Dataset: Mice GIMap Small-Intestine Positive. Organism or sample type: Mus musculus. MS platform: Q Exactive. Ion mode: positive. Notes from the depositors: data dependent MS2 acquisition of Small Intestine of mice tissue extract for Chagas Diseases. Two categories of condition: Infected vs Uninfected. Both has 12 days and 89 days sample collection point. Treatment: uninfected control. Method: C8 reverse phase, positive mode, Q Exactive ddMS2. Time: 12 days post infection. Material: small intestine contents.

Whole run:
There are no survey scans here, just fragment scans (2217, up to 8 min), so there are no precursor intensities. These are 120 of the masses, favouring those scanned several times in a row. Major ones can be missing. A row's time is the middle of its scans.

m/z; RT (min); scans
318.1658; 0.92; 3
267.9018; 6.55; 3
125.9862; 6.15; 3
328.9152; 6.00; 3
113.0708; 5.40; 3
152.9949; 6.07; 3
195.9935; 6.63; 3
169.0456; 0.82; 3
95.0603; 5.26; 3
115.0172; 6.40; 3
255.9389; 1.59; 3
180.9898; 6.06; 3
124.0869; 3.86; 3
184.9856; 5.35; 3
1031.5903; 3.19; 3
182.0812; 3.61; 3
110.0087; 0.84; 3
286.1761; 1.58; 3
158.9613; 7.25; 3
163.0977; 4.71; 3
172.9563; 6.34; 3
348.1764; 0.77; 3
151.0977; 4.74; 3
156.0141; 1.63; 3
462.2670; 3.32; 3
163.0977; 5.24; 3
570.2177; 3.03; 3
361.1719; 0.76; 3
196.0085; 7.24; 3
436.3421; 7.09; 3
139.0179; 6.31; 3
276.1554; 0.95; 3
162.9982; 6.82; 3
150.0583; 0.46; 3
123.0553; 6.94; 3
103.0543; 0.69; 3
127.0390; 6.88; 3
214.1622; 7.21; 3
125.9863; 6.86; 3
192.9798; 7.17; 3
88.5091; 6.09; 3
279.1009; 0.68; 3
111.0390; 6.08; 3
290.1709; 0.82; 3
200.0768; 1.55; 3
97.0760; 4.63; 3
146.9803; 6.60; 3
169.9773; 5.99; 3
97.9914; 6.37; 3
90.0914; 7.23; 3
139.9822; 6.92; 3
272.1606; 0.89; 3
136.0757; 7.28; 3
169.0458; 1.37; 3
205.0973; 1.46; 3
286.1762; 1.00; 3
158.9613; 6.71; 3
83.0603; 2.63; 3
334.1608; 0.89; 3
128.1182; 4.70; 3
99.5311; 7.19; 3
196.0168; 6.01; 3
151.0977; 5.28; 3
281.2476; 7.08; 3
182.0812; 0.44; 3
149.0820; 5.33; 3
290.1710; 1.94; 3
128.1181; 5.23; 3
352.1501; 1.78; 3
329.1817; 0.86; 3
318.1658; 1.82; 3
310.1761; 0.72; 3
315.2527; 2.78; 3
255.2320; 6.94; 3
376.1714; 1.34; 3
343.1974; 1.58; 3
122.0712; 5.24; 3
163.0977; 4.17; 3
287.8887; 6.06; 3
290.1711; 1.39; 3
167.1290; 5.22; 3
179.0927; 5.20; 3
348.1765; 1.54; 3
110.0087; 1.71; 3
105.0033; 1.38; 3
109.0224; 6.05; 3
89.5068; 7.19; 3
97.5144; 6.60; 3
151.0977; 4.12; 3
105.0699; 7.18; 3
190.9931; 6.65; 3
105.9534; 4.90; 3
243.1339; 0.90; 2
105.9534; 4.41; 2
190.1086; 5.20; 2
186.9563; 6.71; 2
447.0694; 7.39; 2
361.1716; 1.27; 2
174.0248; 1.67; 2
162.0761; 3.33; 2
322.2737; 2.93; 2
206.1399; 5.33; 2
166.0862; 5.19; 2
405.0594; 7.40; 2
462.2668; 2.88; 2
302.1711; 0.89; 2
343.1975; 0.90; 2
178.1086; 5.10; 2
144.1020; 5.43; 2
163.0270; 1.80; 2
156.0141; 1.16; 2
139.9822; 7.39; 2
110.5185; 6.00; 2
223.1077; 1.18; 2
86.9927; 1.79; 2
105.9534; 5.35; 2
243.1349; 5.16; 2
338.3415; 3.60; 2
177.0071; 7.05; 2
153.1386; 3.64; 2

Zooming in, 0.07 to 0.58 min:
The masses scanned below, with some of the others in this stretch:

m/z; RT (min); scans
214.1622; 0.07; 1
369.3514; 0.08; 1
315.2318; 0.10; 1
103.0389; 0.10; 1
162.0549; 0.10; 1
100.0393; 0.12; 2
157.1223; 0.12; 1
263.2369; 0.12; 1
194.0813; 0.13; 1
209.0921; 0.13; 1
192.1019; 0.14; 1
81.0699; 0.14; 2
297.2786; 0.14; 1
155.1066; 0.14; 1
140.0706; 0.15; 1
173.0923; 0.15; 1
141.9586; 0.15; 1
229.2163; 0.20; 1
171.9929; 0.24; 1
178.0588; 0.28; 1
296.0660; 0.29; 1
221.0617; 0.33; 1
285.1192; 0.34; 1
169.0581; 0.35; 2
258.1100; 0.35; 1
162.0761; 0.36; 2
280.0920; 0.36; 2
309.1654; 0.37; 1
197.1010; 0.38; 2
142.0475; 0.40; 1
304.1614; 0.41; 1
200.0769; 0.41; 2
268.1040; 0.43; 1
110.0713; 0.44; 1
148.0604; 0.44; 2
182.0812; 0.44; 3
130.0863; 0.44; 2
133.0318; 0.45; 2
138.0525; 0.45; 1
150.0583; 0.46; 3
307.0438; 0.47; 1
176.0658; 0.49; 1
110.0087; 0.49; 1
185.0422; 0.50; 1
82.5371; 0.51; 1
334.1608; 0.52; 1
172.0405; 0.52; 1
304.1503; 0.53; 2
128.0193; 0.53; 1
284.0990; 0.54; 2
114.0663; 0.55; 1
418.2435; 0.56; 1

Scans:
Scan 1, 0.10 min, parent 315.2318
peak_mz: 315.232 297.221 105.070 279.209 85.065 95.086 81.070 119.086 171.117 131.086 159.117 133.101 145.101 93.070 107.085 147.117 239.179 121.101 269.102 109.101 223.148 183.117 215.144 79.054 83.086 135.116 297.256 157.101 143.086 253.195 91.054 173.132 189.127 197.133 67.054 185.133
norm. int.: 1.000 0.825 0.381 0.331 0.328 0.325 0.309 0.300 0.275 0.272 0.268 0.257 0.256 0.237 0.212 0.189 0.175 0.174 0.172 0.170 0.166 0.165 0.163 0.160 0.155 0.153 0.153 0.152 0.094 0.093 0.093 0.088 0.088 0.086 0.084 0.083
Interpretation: Tentatively Alfaxalone, CC(=O)C1CCC2C3CCC4CC(O)CCC4(C)C3C(=O)CC12C or a related isomer (C21H32O3, [M+H-H2O]+).
Peak assignments:
315.232: precursor
297.221: C21H29O+
253.195: C19H25+
239.179: C18H23+
215.144: C15H19O+
197.133: C15H17+
189.127: C13H17O+
185.133: C14H17+
183.117: C14H15+
173.132: C13H17+
171.117: C13H15+
159.117: C12H15+
157.101: C12H13+
147.117: C11H15+
145.101: C11H13+
143.086: C11H11+
135.116: C10H15+
133.101: C10H13+
131.086: C10H11+
121.101: C9H13+
119.086: C9H11+
109.101: C8H13+
107.085: C8H11+
105.070: C8H9+
95.086: C7H11+
93.070: C7H9+
91.054: C7H7+
85.065: C5H9O+
83.086: C6H11+
81.070: C6H9+
79.054: C6H7+
67.054: C5H7+
Candidates, with the chance of each:
Alfaxalone, CC(=O)C1CCC2C3CCC4CC(O)CCC4(C)C3C(=O)CC12C as [M+H-H2O]+, p=0.46
5beta-pregn-11-ene-3,20-dione, CC(=O)C1CCC2C3CCC4CC(=O)CCC4(C)C3C=CC12C as [M+H]+, p=0.19
CC(=O)C1CCC2C3CC(O)C4CC(O)CCC4(C)C3=CCC12C as [M+H-H2O]+, p=0.07
7alpha-hydroxypregnenolone, CC(=O)C1CCC2C3C(O)C=C4CC(O)CCC4(C)C3CCC12C as [M+H-H2O]+, p=0.05
CC(=O)C1CCC2C3CC=C4CC(O)CCC4(C)C3CC(O)C12C as [M+H-H2O]+, p=0.03
not listed, p=0.20

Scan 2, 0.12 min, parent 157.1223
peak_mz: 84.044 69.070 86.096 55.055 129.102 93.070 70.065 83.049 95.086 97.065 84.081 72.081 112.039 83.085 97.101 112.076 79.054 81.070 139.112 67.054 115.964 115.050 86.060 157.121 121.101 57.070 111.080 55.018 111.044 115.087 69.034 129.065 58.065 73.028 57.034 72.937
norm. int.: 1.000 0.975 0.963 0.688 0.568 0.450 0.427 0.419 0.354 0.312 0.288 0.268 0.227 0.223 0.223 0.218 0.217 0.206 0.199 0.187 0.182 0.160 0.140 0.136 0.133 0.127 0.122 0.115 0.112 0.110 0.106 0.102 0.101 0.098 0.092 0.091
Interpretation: Neutral losses: H2O to 139.112, 2 H2O to 121.101, C2H6O to 111.080, C2H4O2 to 97.101. Small ions: 139.112 C9H15O+, 129.102 C6H13N2O+, 115.087 C5H11N2O+, 112.076 C6H10NO+, 111.080 C7H11O+, 97.101 C7H13+, 97.065 C6H9O+, 95.086 C7H11+, 86.096 C5H12N+, 86.060 C4H8NO+, 84.081 C5H10N+, 84.044 C4H6NO+, 83.085 C6H11+, 83.049 C5H7O+, 81.070 C6H9+, 73.028 C3H5O2+, 69.070 C5H9+, 69.034 C4H5O+, 67.054 C5H7+, 57.070 C4H9+, 57.034 C3H5O+, 55.055 C4H7+, 55.018 C3H3O+.

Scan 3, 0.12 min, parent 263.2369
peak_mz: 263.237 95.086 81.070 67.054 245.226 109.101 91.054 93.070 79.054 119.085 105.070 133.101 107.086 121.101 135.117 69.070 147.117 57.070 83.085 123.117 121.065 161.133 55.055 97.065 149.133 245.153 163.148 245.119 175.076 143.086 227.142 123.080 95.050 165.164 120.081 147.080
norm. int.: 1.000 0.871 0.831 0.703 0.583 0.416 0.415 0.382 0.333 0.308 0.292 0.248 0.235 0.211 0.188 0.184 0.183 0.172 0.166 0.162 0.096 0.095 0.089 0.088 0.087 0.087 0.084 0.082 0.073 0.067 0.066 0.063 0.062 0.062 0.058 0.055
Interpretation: Composition C18H31O+; not identified further. Class: Fatty Acyls.
Peak assignments:
263.237: precursor
245.226: C18H29+
165.164: C12H21+
163.148: C12H19+
161.133: C12H17+
149.133: C11H17+
147.117: C11H15+
135.117: C10H15+
133.101: C10H13+
123.117: C9H15+
123.080: C8H11O+
121.101: C9H13+
121.065: C8H9O+
119.085: C9H11+
109.101: C8H13+
107.086: C8H11+
105.070: C8H9+
97.065: C6H9O+
95.086: C7H11+
95.050: C6H7O+
93.070: C7H9+
91.054: C7H7+
83.085: C6H11+
81.070: C6H9+
79.054: C6H7+
69.070: C5H9+
67.054: C5H7+
57.070: C4H9+
55.055: C4H7+

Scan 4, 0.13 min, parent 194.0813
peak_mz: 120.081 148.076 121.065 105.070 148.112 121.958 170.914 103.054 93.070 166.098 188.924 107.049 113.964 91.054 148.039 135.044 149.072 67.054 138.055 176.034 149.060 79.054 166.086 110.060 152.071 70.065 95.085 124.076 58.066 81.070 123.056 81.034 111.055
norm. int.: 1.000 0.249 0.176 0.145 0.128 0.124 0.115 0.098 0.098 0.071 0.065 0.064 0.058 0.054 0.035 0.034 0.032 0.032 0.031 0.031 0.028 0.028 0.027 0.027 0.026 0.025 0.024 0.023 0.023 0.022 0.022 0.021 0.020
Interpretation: Ion C10H12NO3+, likely [M+H]+ of C10H11NO3; structure open.
Peak assignments:
148.076: C9H10NO+
121.065: C8H9O+
120.081: C8H10N+
107.049: C7H7O+
105.070: C8H9+
103.054: C8H7+
93.070: C7H9+
91.054: C7H7+
Candidates for C10H11NO3 [M+H]+, with the chance of each:
N-Formyl-phenylalanine, O=CNC(Cc1ccccc1)C(=O)O, p=0.44
not listed, p=0.56

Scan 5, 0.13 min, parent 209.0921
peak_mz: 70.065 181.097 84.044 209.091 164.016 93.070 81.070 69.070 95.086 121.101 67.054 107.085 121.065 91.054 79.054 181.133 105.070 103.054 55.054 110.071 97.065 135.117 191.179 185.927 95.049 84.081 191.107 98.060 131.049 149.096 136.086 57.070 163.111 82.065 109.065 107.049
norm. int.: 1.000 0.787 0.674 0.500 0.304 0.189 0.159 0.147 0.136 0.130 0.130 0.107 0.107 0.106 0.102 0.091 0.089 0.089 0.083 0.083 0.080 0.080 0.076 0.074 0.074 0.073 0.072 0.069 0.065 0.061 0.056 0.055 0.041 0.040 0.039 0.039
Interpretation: Best ion formula, uncertain: C10H13N2O3+.
Peak assignments:
209.091: precursor
181.097: C9H13N2O2+
131.049: C9H7O+
121.101: C9H13+
121.065: C8H9O+
107.085: C8H11+
105.070: C8H9+
103.054: C8H7+
98.060: C5H8NO+
97.065: C6H9O+
95.086: C7H11+
95.049: C6H7O+
93.070: C7H9+
91.054: C7H7+
84.081: C5H10N+
84.044: C4H6NO+
81.070: C6H9+
79.054: C6H7+
70.065: C4H8N+
69.070: C5H9+
67.054: C5H7+
57.070: C4H9+
55.054: C4H7+
Candidates, with the chance of each:
Cyclo(Pro-Glu), O=C(O)CCC1NC(=O)C2CCCN2C1=O as [M+H-H2O]+, p=0.39
1,7-diazatricyclo[7.3.0.03,7]dodecane-2,6,8-trione, O=C1C2CCC(=O)N2C(=O)C2CCCN12 as [M+H]+, p=0.07
PyroGlu-Pro, O=C1CCC(C(=O)N2CCCC2C(=O)O)N1 as [M+H-H2O]+, p=0.04
not listed, p=0.50

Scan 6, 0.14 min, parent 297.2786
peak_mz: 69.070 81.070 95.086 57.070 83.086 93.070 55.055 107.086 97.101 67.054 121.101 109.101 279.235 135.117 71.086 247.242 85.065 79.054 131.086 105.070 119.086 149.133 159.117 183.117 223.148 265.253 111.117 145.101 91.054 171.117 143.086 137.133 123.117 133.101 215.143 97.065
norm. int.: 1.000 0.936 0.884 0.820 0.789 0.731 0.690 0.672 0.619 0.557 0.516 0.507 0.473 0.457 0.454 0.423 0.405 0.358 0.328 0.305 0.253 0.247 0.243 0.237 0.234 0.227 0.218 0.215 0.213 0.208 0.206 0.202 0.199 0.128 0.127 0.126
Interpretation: Level 4: C19H36O2 | [M+H]+.
Peak assignments:
265.253: C18H33O+
247.242: C18H31+
149.133: C11H17+
137.133: C10H17+
135.117: C10H15+
133.101: C10H13+
123.117: C9H15+
121.101: C9H13+
119.086: C9H11+
111.117: C8H15+
109.101: C8H13+
107.086: C8H11+
105.070: C8H9+
97.101: C7H13+
97.065: C6H9O+
95.086: C7H11+
93.070: C7H9+
91.054: C7H7+
85.065: C5H9O+
83.086: C6H11+
81.070: C6H9+
79.054: C6H7+
71.086: C5H11+
69.070: C5H9+
67.054: C5H7+
57.070: C4H9+
55.055: C4H7+

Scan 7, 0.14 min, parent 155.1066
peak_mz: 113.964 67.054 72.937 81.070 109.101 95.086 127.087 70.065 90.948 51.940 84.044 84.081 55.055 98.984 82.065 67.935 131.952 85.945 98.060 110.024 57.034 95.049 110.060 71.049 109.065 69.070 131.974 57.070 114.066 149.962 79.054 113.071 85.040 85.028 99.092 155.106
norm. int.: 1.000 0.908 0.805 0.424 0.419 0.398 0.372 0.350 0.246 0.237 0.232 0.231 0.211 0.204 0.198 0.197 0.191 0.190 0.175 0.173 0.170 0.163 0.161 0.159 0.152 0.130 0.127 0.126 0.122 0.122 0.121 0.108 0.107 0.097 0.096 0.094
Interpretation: Neutral losses: CH2O2 to 109.101, C2H6O to 109.065, C2H4O2 to 95.086. Small ions: 127.087 C6H11N2O+, 114.066 C4H8N3O+, 113.071 C5H9N2O+, 110.060 C6H8NO+, 109.101 C8H13+, 109.065 C7H9O+, 99.092 C5H11N2+, 98.060 C5H8NO+, 95.086 C7H11+, 95.049 C6H7O+, 85.040 C3H5N2O+, 85.028 C4H5O2+, 84.081 C5H10N+, 84.044 C4H6NO+, 82.065 C5H8N+, 81.070 C6H9+, 79.054 C6H7+, 71.049 C4H7O+, 69.070 C5H9+, 67.054 C5H7+, 57.070 C4H9+, 57.034 C3H5O+, 55.055 C4H7+.

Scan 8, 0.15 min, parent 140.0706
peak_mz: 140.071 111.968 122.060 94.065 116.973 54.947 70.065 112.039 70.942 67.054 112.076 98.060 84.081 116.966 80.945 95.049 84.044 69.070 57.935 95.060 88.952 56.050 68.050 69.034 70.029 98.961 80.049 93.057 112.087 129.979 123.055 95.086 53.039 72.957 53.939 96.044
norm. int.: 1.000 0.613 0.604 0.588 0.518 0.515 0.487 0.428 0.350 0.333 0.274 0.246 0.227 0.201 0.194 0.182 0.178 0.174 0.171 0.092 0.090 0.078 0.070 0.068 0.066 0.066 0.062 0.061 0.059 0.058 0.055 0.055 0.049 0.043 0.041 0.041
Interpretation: Composition C7H10NO2+; not identified further.
Peak assignments:
140.071: precursor
122.060: C7H8NO+
112.076: C6H10NO+
112.039: C5H6NO2+
98.060: C5H8NO+
96.044: C5H6NO+
95.049: C6H7O+
94.065: C6H8N+
93.057: C6H7N+•
84.081: C5H10N+
84.044: C4H6NO+
80.049: C5H6N+
70.065: C4H8N+
70.029: C3H4NO+
69.070: C5H9+
69.034: C4H5O+
68.050: C4H6N+
67.054: C5H7+
56.050: C3H6N+
53.039: C4H5+

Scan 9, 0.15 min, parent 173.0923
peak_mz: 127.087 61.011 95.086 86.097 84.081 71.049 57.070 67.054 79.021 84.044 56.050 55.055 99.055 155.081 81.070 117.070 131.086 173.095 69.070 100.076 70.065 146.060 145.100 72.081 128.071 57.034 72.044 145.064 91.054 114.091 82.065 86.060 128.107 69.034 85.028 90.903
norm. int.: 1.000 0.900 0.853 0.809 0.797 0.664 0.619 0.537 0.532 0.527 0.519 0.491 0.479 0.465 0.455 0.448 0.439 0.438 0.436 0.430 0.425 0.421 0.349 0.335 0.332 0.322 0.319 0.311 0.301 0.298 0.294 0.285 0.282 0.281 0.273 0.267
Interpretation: Best ion formula, uncertain: C7H13N2O3+. This scan alone may not settle the call.
Peak assignments:
155.081: C7H11N2O2+
128.071: C6H10NO2+
127.087: C6H11N2O+
114.091: C6H12NO+
100.076: C5H10NO+
99.055: C4H7N2O+
86.097: C5H12N+
86.060: C4H8NO+
85.028: C4H5O2+
84.081: C5H10N+
84.044: C4H6NO+
82.065: C5H8N+
81.070: C6H9+
72.081: C4H10N+
72.044: C3H6NO+
71.049: C4H7O+
70.065: C4H8N+
69.070: C5H9+
69.034: C4H5O+
67.054: C5H7+
57.070: C4H9+
57.034: C3H5O+
56.050: C3H6N+
55.055: C4H7+

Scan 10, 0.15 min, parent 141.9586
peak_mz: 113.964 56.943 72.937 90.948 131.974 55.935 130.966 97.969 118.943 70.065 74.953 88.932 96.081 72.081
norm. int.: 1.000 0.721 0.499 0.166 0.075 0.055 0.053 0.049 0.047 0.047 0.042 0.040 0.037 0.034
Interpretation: Reads as inorganic or metal-containing ion.

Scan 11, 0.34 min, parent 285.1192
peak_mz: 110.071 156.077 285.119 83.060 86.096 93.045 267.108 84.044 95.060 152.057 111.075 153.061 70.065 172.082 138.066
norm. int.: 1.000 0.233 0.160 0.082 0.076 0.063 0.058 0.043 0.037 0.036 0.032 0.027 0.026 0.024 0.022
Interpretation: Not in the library, but it fragments like N-Acetylhistidine (CC(=O)NC(Cc1cnc[nH]1)C(=O)O) offset by +87.0320 = +C3H5NO2. 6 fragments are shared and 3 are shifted. Likely C11H16N4O5, observed as [M+H]+. The scaffold is a hypothesis.
Peak assignments:
285.119: precursor
267.108: C11H15N4O4+
156.077: C6H10N3O2+
110.071: C5H8N3+
95.060: C5H7N2+
93.045: C5H5N2+
83.060: C4H7N2+

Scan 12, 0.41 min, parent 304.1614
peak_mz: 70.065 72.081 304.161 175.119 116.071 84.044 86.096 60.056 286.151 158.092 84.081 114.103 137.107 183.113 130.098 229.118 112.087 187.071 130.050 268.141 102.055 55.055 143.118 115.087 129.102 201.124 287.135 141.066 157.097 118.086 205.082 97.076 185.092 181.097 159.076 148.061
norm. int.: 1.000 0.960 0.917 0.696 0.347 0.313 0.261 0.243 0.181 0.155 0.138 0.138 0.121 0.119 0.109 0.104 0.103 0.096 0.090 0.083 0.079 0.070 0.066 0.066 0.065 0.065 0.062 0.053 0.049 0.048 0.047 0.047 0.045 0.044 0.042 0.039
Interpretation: Ion C11H22N5O5+, likely [M+H]+ of C11H21N5O5; structure open.
Peak assignments:
304.161: precursor
287.135: C11H19N4O5+
286.151: C11H20N5O4+
268.141: C11H18N5O3+
229.118: C10H17N2O4+
205.082: C7H13N2O5+
201.124: C9H17N2O3+
187.071: C7H11N2O4+
185.092: C8H13N2O3+
183.113: C9H15N2O2+
181.097: C9H13N2O2+
175.119: C6H15N4O2+
159.076: C6H11N2O3+
158.092: C6H12N3O2+
157.097: C7H13N2O2+
143.118: C7H15N2O+
141.066: C6H9N2O2+
137.107: C8H13N2+
130.098: C5H12N3O+
130.050: C5H8NO3+
129.102: C6H13N2O+
118.086: C5H12NO2+
116.071: C5H10NO2+
115.087: C5H11N2O+
114.103: C5H12N3+
112.087: C5H10N3+
102.055: C4H8NO2+
97.076: C5H9N2+
86.096: C5H12N+
84.081: C5H10N+
84.044: C4H6NO+
72.081: C4H10N+
70.065: C4H8N+
55.055: C4H7+
Candidates for C11H21N5O5 [M+H]+, with the chance of each:
gamma-Glutamylarginine, N=C(N)NCCCC(NC(=O)CCC(N)C(=O)O)C(=O)O, p=0.10
not listed, p=0.90

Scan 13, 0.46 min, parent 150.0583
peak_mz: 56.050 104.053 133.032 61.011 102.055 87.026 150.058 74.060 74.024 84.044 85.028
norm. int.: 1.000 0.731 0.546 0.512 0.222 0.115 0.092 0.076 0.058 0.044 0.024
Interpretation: Methionine, C5H11NO2S, [M+H]+, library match (level 2). SMILES CSCCC(N)C(=O)O.
Peak assignments:
150.058: precursor
133.032: C5H9O2S+
104.053: C4H10NS+
102.055: C4H8NO2+
87.026: C4H7S+
85.028: C4H5O2+
84.044: C4H6NO+
74.060: C3H8NO+
74.024: C2H4NO2+
61.011: C2H5S+
56.050: C3H6N+

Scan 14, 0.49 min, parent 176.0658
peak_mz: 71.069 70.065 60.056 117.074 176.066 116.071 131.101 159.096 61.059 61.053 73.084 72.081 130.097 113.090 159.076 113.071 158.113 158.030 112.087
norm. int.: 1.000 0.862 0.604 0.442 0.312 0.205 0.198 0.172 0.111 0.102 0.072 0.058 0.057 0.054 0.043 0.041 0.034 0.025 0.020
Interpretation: Unassigned.

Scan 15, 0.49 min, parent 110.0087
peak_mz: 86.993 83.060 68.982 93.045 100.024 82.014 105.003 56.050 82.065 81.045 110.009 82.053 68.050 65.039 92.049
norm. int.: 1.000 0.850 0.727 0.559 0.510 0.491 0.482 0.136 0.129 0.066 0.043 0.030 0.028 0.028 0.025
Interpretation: Reads as magnesium adduct ion (MgC3H4NO2+).

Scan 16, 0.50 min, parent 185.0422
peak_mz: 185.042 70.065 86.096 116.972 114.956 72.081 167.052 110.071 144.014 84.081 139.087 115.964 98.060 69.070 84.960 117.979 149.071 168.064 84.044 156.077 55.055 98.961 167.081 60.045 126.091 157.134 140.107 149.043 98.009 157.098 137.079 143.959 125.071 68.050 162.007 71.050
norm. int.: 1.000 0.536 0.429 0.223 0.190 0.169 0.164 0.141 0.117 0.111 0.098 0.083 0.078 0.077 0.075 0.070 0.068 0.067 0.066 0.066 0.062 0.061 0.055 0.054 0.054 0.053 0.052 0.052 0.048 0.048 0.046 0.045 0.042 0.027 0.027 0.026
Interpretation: Small ions: 55.055 C4H7+.

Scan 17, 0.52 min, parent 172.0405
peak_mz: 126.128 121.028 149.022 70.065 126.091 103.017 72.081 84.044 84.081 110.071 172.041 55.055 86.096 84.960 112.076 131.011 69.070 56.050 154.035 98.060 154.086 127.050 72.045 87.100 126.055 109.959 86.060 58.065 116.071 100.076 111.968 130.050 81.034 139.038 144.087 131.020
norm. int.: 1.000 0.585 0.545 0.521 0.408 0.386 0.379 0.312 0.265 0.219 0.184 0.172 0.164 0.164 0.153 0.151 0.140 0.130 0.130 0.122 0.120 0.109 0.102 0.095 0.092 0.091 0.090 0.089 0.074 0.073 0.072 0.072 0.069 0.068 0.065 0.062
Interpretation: Comes out with scan 13, and together they fit one molecule, C5H11NO2S, as [M+H]+ there and [M+Na]+ here. So this ion is probably C5H11NNaO2S+.

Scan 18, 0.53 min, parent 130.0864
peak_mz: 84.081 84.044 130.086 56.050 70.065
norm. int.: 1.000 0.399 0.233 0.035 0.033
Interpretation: [M+H]+ of C6H11NO2; best candidate, uncertain: Pipecolic acid, O=C(O)C1CCCCN1. Class: Carboxylic acids and derivatives.
Peak assignments:
130.086: precursor
84.081: C5H10N+
84.044: C4H6NO+
Candidates for C6H11NO2 [M+H]+, with the chance of each:
Pipecolic acid, O=C(O)C1CCCCN1, p=0.70
not listed, p=0.30

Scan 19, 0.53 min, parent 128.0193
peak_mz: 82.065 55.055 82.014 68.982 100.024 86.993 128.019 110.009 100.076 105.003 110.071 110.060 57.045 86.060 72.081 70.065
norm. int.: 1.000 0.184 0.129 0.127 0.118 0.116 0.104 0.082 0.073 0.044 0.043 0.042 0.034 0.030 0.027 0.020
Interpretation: Neutral losses: CO to 100.024, CH2O2 to 82.014.

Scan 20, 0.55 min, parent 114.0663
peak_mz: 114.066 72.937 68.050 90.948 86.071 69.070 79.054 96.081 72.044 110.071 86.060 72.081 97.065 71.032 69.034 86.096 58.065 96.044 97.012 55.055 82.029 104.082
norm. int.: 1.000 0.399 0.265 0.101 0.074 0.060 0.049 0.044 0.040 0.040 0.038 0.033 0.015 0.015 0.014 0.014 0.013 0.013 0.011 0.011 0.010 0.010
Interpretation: Composition C4H8N3O+; not identified further. This scan alone may not settle the call.

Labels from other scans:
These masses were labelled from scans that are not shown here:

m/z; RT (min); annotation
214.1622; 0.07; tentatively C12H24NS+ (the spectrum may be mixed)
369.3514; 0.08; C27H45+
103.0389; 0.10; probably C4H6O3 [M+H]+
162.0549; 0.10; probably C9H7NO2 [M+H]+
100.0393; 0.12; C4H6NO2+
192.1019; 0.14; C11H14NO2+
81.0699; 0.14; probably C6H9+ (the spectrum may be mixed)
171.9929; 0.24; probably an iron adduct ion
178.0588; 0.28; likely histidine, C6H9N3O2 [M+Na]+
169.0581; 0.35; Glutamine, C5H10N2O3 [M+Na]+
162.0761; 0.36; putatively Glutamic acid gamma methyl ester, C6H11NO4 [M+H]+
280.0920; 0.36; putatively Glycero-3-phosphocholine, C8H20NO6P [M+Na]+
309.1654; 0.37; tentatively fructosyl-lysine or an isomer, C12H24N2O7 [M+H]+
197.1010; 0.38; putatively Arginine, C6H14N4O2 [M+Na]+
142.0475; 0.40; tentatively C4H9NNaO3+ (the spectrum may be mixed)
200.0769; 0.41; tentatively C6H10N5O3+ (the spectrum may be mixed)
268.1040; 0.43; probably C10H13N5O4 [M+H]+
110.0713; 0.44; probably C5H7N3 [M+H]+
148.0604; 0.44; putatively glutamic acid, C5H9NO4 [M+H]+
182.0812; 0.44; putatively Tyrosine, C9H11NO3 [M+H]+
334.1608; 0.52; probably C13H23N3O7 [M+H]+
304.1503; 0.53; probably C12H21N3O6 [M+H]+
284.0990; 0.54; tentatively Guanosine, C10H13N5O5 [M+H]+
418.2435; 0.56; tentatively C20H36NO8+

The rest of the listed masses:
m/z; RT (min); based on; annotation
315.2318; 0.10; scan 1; tentatively Alfaxalone or an isomer, C21H32O3 [M+H-H2O]+
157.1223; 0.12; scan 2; unknown
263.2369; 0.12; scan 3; C18H31O+
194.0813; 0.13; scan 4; probably C10H11NO3 [M+H]+
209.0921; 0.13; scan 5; tentatively C10H13N2O3+
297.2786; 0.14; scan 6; probably C19H36O2 [M+H]+
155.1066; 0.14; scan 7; unknown
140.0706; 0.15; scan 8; C7H10NO2+
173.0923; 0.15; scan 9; tentatively C7H13N2O3+
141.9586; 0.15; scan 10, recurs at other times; probably an inorganic or metal-containing ion (perhaps background, or a peak's tail)
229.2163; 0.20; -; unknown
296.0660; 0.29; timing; probably [M+K]+ of the molecule that gives 280.0920 (putatively Glycero-3-phosphocholine)
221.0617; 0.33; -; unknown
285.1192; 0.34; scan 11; probably C11H16N4O5 [M+H]+
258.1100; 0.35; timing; probably [M+H]+ of the molecule that gives 280.0920 (putatively Glycero-3-phosphocholine)
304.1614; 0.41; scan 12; probably C11H21N5O5 [M+H]+
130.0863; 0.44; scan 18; tentatively Pipecolic acid, C6H11NO2 [M+H]+
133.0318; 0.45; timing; probably [M+H-NH3]+ of the molecule that gives 150.0583 (putatively Methionine)
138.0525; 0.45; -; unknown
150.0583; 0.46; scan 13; putatively Methionine, C5H11NO2S [M+H]+
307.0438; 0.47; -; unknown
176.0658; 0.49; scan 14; unknown
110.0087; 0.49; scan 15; probably a magnesium adduct ion
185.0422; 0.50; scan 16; unknown
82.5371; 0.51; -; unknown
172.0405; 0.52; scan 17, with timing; probably [M+Na]+ of the molecule that gives 150.0583 (putatively Methionine)
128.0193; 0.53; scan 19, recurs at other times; unknown (perhaps background, or a peak's tail)
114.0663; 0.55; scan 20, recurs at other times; probably C4H8N3O+ (perhaps background, or a peak's tail)

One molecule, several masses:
- At 0.36 min, 3 masses probably come from one molecule, putatively Glycero-3-phosphocholine (C8H20NO6P): 280.0920 [M+Na]+, 258.1100 [M+H]+ and 296.0660 [M+K]+.
- At 0.46 min, 3 masses probably come from one molecule, putatively Methionine (C5H11NO2S): 150.0583 [M+H]+, 172.0405 [M+Na]+ and 133.0318 [M+H-NH3]+.